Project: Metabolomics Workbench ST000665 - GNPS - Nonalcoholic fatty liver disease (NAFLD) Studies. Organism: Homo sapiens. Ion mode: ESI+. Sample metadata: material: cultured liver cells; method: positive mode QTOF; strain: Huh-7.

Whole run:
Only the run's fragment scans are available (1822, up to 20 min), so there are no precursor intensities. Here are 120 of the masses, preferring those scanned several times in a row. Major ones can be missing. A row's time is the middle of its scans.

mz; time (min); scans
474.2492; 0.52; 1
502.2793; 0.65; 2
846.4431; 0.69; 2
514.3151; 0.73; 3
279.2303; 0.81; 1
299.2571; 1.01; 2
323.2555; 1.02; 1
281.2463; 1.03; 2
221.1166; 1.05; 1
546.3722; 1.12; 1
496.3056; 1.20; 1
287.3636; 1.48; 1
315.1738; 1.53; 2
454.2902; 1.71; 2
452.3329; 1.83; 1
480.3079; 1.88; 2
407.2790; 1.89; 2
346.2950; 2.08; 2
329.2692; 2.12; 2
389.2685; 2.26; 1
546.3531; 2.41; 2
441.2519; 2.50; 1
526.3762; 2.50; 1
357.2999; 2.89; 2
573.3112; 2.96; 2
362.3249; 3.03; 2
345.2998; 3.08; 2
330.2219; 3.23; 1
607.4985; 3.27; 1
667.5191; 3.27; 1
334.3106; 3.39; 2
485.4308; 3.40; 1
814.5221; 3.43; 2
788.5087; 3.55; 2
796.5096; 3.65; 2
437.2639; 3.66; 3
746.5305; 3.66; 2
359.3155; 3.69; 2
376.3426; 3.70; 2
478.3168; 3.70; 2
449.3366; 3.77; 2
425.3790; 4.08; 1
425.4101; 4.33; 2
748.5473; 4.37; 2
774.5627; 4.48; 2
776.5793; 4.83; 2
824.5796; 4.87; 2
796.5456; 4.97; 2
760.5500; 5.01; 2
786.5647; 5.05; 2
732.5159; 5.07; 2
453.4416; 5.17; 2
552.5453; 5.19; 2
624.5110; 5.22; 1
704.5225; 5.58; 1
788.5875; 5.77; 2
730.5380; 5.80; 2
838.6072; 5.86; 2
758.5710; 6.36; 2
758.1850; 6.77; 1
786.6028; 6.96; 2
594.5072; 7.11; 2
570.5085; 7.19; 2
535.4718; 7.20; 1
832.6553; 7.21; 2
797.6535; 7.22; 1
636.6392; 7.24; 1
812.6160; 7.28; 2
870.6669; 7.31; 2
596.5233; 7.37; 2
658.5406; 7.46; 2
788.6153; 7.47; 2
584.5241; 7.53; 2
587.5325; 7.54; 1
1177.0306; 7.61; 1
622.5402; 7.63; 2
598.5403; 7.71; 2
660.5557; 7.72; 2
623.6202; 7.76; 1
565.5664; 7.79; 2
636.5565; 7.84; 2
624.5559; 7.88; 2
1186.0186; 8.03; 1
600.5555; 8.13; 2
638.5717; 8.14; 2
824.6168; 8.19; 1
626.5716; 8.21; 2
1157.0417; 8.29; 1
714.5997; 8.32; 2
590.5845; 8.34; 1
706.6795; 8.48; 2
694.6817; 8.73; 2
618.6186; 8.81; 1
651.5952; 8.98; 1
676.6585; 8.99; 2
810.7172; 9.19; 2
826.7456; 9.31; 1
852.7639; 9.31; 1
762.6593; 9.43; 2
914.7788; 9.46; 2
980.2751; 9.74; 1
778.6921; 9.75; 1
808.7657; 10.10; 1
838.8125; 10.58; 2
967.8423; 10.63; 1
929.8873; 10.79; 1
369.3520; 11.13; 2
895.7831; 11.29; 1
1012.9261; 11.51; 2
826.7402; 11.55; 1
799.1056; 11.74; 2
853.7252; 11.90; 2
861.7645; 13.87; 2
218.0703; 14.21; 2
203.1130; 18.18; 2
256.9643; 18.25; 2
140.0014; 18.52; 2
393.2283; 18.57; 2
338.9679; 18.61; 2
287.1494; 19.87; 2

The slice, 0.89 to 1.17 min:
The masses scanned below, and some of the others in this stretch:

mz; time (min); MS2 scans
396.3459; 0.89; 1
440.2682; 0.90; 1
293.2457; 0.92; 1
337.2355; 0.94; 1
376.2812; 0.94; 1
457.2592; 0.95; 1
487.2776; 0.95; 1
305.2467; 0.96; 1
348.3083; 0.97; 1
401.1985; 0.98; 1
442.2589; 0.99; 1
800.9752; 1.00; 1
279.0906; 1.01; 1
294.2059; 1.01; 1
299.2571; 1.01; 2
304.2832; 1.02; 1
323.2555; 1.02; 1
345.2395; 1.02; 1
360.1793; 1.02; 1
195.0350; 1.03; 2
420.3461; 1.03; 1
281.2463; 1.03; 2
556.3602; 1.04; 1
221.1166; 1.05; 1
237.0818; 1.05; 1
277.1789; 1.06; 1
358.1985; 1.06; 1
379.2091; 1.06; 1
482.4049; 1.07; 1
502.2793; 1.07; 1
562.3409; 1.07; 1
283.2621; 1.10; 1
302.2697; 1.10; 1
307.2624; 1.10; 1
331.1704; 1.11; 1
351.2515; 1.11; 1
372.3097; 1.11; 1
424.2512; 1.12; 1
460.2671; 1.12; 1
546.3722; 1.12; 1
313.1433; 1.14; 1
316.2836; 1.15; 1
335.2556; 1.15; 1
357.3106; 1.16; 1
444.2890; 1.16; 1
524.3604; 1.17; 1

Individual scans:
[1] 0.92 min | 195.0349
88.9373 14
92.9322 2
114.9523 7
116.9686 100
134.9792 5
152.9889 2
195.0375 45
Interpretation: Reads as inorganic or metal-containing ion. Estimated probability 0.80.

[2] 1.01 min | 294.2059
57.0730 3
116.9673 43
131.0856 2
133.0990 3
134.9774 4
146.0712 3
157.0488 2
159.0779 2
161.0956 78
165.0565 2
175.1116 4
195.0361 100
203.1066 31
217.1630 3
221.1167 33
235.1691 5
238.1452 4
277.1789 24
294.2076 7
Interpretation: Composition C17H28NO3+; not identified further. Much of the strong signal is not assigned to this ion.

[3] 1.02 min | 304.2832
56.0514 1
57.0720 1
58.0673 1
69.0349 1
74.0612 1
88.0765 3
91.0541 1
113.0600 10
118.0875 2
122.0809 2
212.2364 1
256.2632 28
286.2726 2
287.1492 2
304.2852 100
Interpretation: [M+H]+ of C17H37NO3; a weak lead is N,N-bis(2-hydroxyethyl)tridecan-1-amine oxide, CCCCCCCCCCCCC[N+]([O-])(CCO)CCO or something close to it. Estimated probability 0.58.
Peak formulas, by exact mass: 304.2852 = C17H38NO3+ (precursor); 256.2632 = C16H34NO+ loss of CH4O2; 122.0809 = C4H12NO3+ loss of C13H26; 118.0875 = C5H12NO2+ loss of C12H26O; 113.0600 = C6H9O2+; 88.0765 = C4H10NO+

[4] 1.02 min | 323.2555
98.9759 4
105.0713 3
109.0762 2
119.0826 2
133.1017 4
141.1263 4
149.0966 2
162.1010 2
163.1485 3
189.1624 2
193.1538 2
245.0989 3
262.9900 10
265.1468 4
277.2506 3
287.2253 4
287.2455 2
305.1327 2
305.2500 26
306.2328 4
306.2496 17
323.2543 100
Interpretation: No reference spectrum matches. Formula: undetermined. Neutral losses: CH2O2 to 277.2506. Small ions: 109.0762 C6H9N2+.

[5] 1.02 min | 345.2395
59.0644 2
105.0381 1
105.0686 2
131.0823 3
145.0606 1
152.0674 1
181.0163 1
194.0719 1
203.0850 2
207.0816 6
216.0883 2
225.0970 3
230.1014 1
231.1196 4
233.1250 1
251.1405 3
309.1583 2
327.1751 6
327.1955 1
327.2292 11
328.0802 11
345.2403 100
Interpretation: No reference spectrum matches. Formula: undetermined. Neutral losses: H2O to 327.2292. Small ions: 145.0606 C5H9N2O3+.

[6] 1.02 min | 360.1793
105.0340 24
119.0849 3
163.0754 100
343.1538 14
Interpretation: [M+NH4]+ of C20H22O5; probably Di(propylene glycol) dibenzoate, CC(COCC(C)OC(=O)c1ccccc1)OC(=O)c1ccccc1 or a near isomer. Estimated probability 0.70.
Candidates for C20H22O5 [M+NH4]+, with the chance of each: Di(propylene glycol) dibenzoate, CC(COCC(C)OC(=O)c1ccccc1)OC(=O)c1ccccc1: 0.50; 2-(2-benzoyloxypropoxy)propyl benzoate, CC(COC(=O)c1ccccc1)OCC(C)OC(=O)c1ccccc1: 0.20; 2-(1-benzoyloxypropan-2-yloxy)propyl benzoate, CC(COC(=O)c1ccccc1)OC(C)COC(=O)c1ccccc1: 0.11; 3-(3-benzoyloxypropoxy)propyl benzoate, O=C(OCCCOCCCOC(=O)c1ccccc1)c1ccccc1: 0.05; other: 0.14
Peak formulas, by exact mass: 343.1538 = C20H23O5+ loss of NH3; 163.0754 = C10H11O2+ loss of C10H15NO3; 105.0340 = C7H5O+

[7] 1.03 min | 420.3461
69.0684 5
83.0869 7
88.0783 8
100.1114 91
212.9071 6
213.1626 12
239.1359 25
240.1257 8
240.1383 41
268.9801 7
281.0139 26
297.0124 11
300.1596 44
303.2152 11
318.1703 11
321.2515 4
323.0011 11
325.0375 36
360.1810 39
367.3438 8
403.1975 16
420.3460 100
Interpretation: Best ion formula, uncertain: C24H47NNaO3+. This ion alone may not settle the call.

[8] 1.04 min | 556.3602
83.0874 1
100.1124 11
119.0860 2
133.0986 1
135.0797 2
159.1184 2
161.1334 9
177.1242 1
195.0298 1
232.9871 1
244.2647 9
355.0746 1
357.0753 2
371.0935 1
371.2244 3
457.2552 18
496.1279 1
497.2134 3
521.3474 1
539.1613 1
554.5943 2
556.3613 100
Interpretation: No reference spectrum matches. Formula: undetermined. Small ions: 161.1334 C12H17+, 119.0860 C9H11+, 100.1124 C6H14N+.

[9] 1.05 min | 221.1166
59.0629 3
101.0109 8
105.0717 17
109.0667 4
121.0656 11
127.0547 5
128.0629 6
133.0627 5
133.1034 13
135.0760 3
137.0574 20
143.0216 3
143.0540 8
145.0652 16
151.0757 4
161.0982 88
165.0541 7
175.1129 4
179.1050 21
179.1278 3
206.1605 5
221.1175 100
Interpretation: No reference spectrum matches. Formula: undetermined. Small ions: 121.0656 C8H9O+.

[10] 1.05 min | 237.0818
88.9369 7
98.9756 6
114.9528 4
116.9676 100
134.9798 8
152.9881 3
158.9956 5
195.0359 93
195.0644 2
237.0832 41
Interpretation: Reads as inorganic or metal-containing ion. Estimated probability 0.93.

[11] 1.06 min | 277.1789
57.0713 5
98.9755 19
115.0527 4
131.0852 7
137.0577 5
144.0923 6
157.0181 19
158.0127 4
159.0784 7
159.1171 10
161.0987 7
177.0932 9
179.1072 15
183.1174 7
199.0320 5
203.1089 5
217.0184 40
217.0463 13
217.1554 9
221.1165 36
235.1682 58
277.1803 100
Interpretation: C17H25O3+; most likely C17H24O3 as [M+H]+. No structure assigned. Estimated probability 0.94.
Peak formulas, by exact mass: 277.1803 = C17H25O3+ (precursor); 235.1682 = C15H23O2+ loss of C2H2O; 221.1165 = C13H17O3+ loss of C4H8; 183.1174 = C14H15+; 179.1072 = C11H15O2+ loss of C6H10O; 159.1171 = C12H15+ loss of C5H10O3; 131.0852 = C10H11+ loss of C7H14O3

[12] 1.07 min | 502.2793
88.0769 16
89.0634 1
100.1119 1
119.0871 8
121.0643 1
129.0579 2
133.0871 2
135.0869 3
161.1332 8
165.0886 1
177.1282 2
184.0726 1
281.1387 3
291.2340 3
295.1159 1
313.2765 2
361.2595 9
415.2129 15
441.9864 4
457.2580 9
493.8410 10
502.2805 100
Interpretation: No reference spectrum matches. Formula: undetermined. Neutral losses: CH3NO to 457.2580, C2H8NO4P to 361.2595. Small ions: 161.1332 C12H17+, 133.0871 C6H13O3+, 100.1119 C6H14N+, 88.0769 C4H10NO+.

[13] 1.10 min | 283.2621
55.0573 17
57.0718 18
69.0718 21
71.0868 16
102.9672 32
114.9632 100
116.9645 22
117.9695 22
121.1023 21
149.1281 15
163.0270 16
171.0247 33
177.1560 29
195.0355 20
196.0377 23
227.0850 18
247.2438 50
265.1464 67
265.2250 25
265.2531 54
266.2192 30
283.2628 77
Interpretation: Best ion formula, uncertain: C18H35O2+. May be an in-source fragment. Much of the strong signal is not assigned to this ion.

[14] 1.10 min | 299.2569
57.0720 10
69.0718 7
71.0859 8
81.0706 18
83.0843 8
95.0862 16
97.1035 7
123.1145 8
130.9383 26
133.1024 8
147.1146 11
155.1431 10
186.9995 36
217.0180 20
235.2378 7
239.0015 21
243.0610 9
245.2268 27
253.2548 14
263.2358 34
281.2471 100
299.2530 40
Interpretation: C18H35O3+; most likely C18H34O3 as [M+H]+. No structure assigned. Estimated probability 0.94. Class: Fatty Acyls.
Candidates for C18H34O3 [M+H]+, with the chance of each: 10-Oxooctadecanoic acid, CCCCCCCCC(=O)CCCCCCCCC(=O)O: 0.16; FA 18:1+1O, CCCCCCCCC1OC1CCCCCCCC(=O)O: 0.07; 9-Oxooctadecanoic acid, CCCCCCCCCC(=O)CCCCCCCC(=O)O: 0.04; 8-oxo-octadecanoic acid, CCCCCCCCCCC(=O)CCCCCCC(=O)O: 0.04; other: 0.69
Peak formulas, by exact mass: 281.2471 = C18H33O2+ loss of H2O; 263.2358 = C18H31O+ loss of 2 H2O; 253.2548 = C17H33O+ loss of CH2O2; 245.2268 = C18H29+ loss of 3 H2O; 155.1431 = C10H19O+ loss of C8H16O2; 133.1024 = C10H13+; 95.0862 = C7H11+; 81.0706 = C6H9+; 71.0859 = C5H11+

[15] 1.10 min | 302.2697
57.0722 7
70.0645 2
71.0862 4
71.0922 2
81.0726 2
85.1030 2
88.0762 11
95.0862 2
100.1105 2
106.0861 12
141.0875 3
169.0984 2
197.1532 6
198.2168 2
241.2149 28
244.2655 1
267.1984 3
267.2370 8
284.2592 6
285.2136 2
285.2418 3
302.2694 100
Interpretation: C17H36NO3+; most likely C17H35NO3 as [M+H]+. No structure assigned.

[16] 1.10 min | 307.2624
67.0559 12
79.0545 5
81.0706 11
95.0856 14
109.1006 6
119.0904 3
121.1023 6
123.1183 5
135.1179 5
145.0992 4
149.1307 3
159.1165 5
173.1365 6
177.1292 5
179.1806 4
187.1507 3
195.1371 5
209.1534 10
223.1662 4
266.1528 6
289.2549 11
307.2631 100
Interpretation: Tentatively the lipid FA 20:3 (C20H34O2, [M+H]+). Estimated probability 0.52.
Peak formulas, by exact mass: 307.2631 = C20H35O2+ (precursor); 289.2549 = C20H33O+ loss of H2O; 209.1534 = C13H21O2+ loss of C7H14; 195.1371 = C12H19O2+ loss of C8H16; 179.1806 = C13H23+ loss of C7H12O2; 159.1165 = C12H15+; 135.1179 = C10H15+ loss of C10H20O2; 121.1023 = C9H13+ loss of C11H22O2; 109.1006 = C8H13+ loss of C12H22O2; 95.0856 = C7H11+; 81.0706 = C6H9+; 79.0545 = C6H7+

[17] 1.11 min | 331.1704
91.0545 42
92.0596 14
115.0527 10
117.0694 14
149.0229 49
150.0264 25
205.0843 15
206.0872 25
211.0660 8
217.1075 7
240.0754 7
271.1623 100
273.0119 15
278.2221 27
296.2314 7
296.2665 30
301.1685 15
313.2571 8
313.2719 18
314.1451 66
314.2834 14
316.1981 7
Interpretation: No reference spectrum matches. Formula: undetermined. Neutral losses: NH3 to 314.1451. Small ions: 117.0694 C9H9+, 91.0545 C7H7+. Commonly read as 91.0545 (benzyl or tropylium), though other structures fit.

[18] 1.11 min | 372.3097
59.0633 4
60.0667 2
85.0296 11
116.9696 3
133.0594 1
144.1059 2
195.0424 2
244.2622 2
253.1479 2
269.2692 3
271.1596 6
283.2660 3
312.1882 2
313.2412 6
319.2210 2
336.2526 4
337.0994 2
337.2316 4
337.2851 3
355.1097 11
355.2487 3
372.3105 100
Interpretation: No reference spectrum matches. Formula: undetermined. Small ions: 85.0296 C4H5O2+.

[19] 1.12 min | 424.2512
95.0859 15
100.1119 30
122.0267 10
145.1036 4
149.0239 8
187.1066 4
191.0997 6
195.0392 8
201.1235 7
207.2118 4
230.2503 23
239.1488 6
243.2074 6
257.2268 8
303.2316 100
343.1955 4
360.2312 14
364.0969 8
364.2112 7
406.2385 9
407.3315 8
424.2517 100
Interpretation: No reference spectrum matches. Formula: undetermined. Small ions: 100.1119 C6H14N+, 95.0859 C7H11+.

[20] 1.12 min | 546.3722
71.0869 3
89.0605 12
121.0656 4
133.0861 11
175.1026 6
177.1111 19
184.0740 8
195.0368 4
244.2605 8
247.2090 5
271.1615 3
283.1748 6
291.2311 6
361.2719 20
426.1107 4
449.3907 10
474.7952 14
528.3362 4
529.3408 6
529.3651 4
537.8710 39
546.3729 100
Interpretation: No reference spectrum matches. Formula: undetermined. Small ions: 121.0656 C8H9O+, 89.0605 C4H9O2+. Commonly read as 89.0605 (polyethylene glycol unit), though other structures fit.

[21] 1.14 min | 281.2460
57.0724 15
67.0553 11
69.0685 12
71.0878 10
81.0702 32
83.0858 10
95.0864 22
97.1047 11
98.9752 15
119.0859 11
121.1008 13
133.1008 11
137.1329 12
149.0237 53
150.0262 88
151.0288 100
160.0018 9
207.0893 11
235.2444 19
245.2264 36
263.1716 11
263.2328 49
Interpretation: Appears at about the same time as scan 14, and the two masses fit one molecule, C18H34O3, as [M+H]+ there and [M+H-H2O]+ here. Without that clue: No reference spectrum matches. Formula: undetermined. Neutral losses: 2 H2O to 245.2264. Small ions: 137.1329 C10H17+, 121.1008 C9H13+, 83.0858 C6H11+, 81.0702 C6H9+, 67.0553 C5H7+.

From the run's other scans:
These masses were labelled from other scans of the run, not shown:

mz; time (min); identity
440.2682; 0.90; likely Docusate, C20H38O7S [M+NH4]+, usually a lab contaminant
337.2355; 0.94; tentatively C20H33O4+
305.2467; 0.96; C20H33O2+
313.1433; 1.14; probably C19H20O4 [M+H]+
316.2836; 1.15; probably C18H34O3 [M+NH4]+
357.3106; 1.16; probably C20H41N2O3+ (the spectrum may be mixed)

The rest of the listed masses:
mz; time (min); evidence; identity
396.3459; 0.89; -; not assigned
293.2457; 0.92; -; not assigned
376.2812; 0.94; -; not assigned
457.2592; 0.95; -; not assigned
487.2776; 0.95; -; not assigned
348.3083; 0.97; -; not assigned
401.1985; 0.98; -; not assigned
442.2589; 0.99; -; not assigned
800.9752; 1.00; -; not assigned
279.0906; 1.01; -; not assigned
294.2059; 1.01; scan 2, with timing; probably [M+NH4]+ of the molecule that gives 277.1789 (C17H24O3)
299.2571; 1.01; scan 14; probably C18H34O3 [M+H]+
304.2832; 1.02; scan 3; tentatively N,N-bis(2-hydroxyethyl)tridecan-1-amine oxide or an isomer, C17H37NO3 [M+H]+, usually a lab contaminant
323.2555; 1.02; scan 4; not assigned
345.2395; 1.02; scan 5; not assigned
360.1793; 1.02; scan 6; likely Di(propylene glycol) dibenzoate or an isomer, C20H22O5 [M+NH4]+, usually a lab contaminant
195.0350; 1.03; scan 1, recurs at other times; probably an inorganic or metal-containing ion (perhaps background, or a peak's tail)
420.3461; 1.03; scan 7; tentatively C24H47NNaO3+
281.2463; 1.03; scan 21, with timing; probably [M+H-H2O]+ of the molecule that gives 299.2571 (C18H34O3)
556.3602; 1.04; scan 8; not assigned
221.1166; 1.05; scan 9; not assigned
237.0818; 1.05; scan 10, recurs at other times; probably an inorganic or metal-containing ion (perhaps background, or a peak's tail)
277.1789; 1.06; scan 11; probably C17H24O3 [M+H]+
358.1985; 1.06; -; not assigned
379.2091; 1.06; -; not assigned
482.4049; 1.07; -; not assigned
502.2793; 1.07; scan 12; not assigned
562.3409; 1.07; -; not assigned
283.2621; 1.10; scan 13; tentatively C18H35O2+ (the spectrum may be mixed)
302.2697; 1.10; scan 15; probably C17H35NO3 [M+H]+
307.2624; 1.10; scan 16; tentatively FA 20:3, C20H34O2 [M+H]+
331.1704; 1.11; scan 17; not assigned
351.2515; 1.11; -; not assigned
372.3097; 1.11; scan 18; not assigned
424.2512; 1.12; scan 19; not assigned
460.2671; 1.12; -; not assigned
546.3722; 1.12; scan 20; not assigned
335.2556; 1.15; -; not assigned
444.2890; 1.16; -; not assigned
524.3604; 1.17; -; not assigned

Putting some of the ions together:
- At 1.01 min, 2 masses probably come from one molecule, C18H34O3: 299.2571 [M+H]+ and 281.2463 [M+H-H2O]+.
- At 1.06 min, 2 masses probably come from one molecule, C17H24O3: 277.1789 [M+H]+ and 294.2059 [M+NH4]+.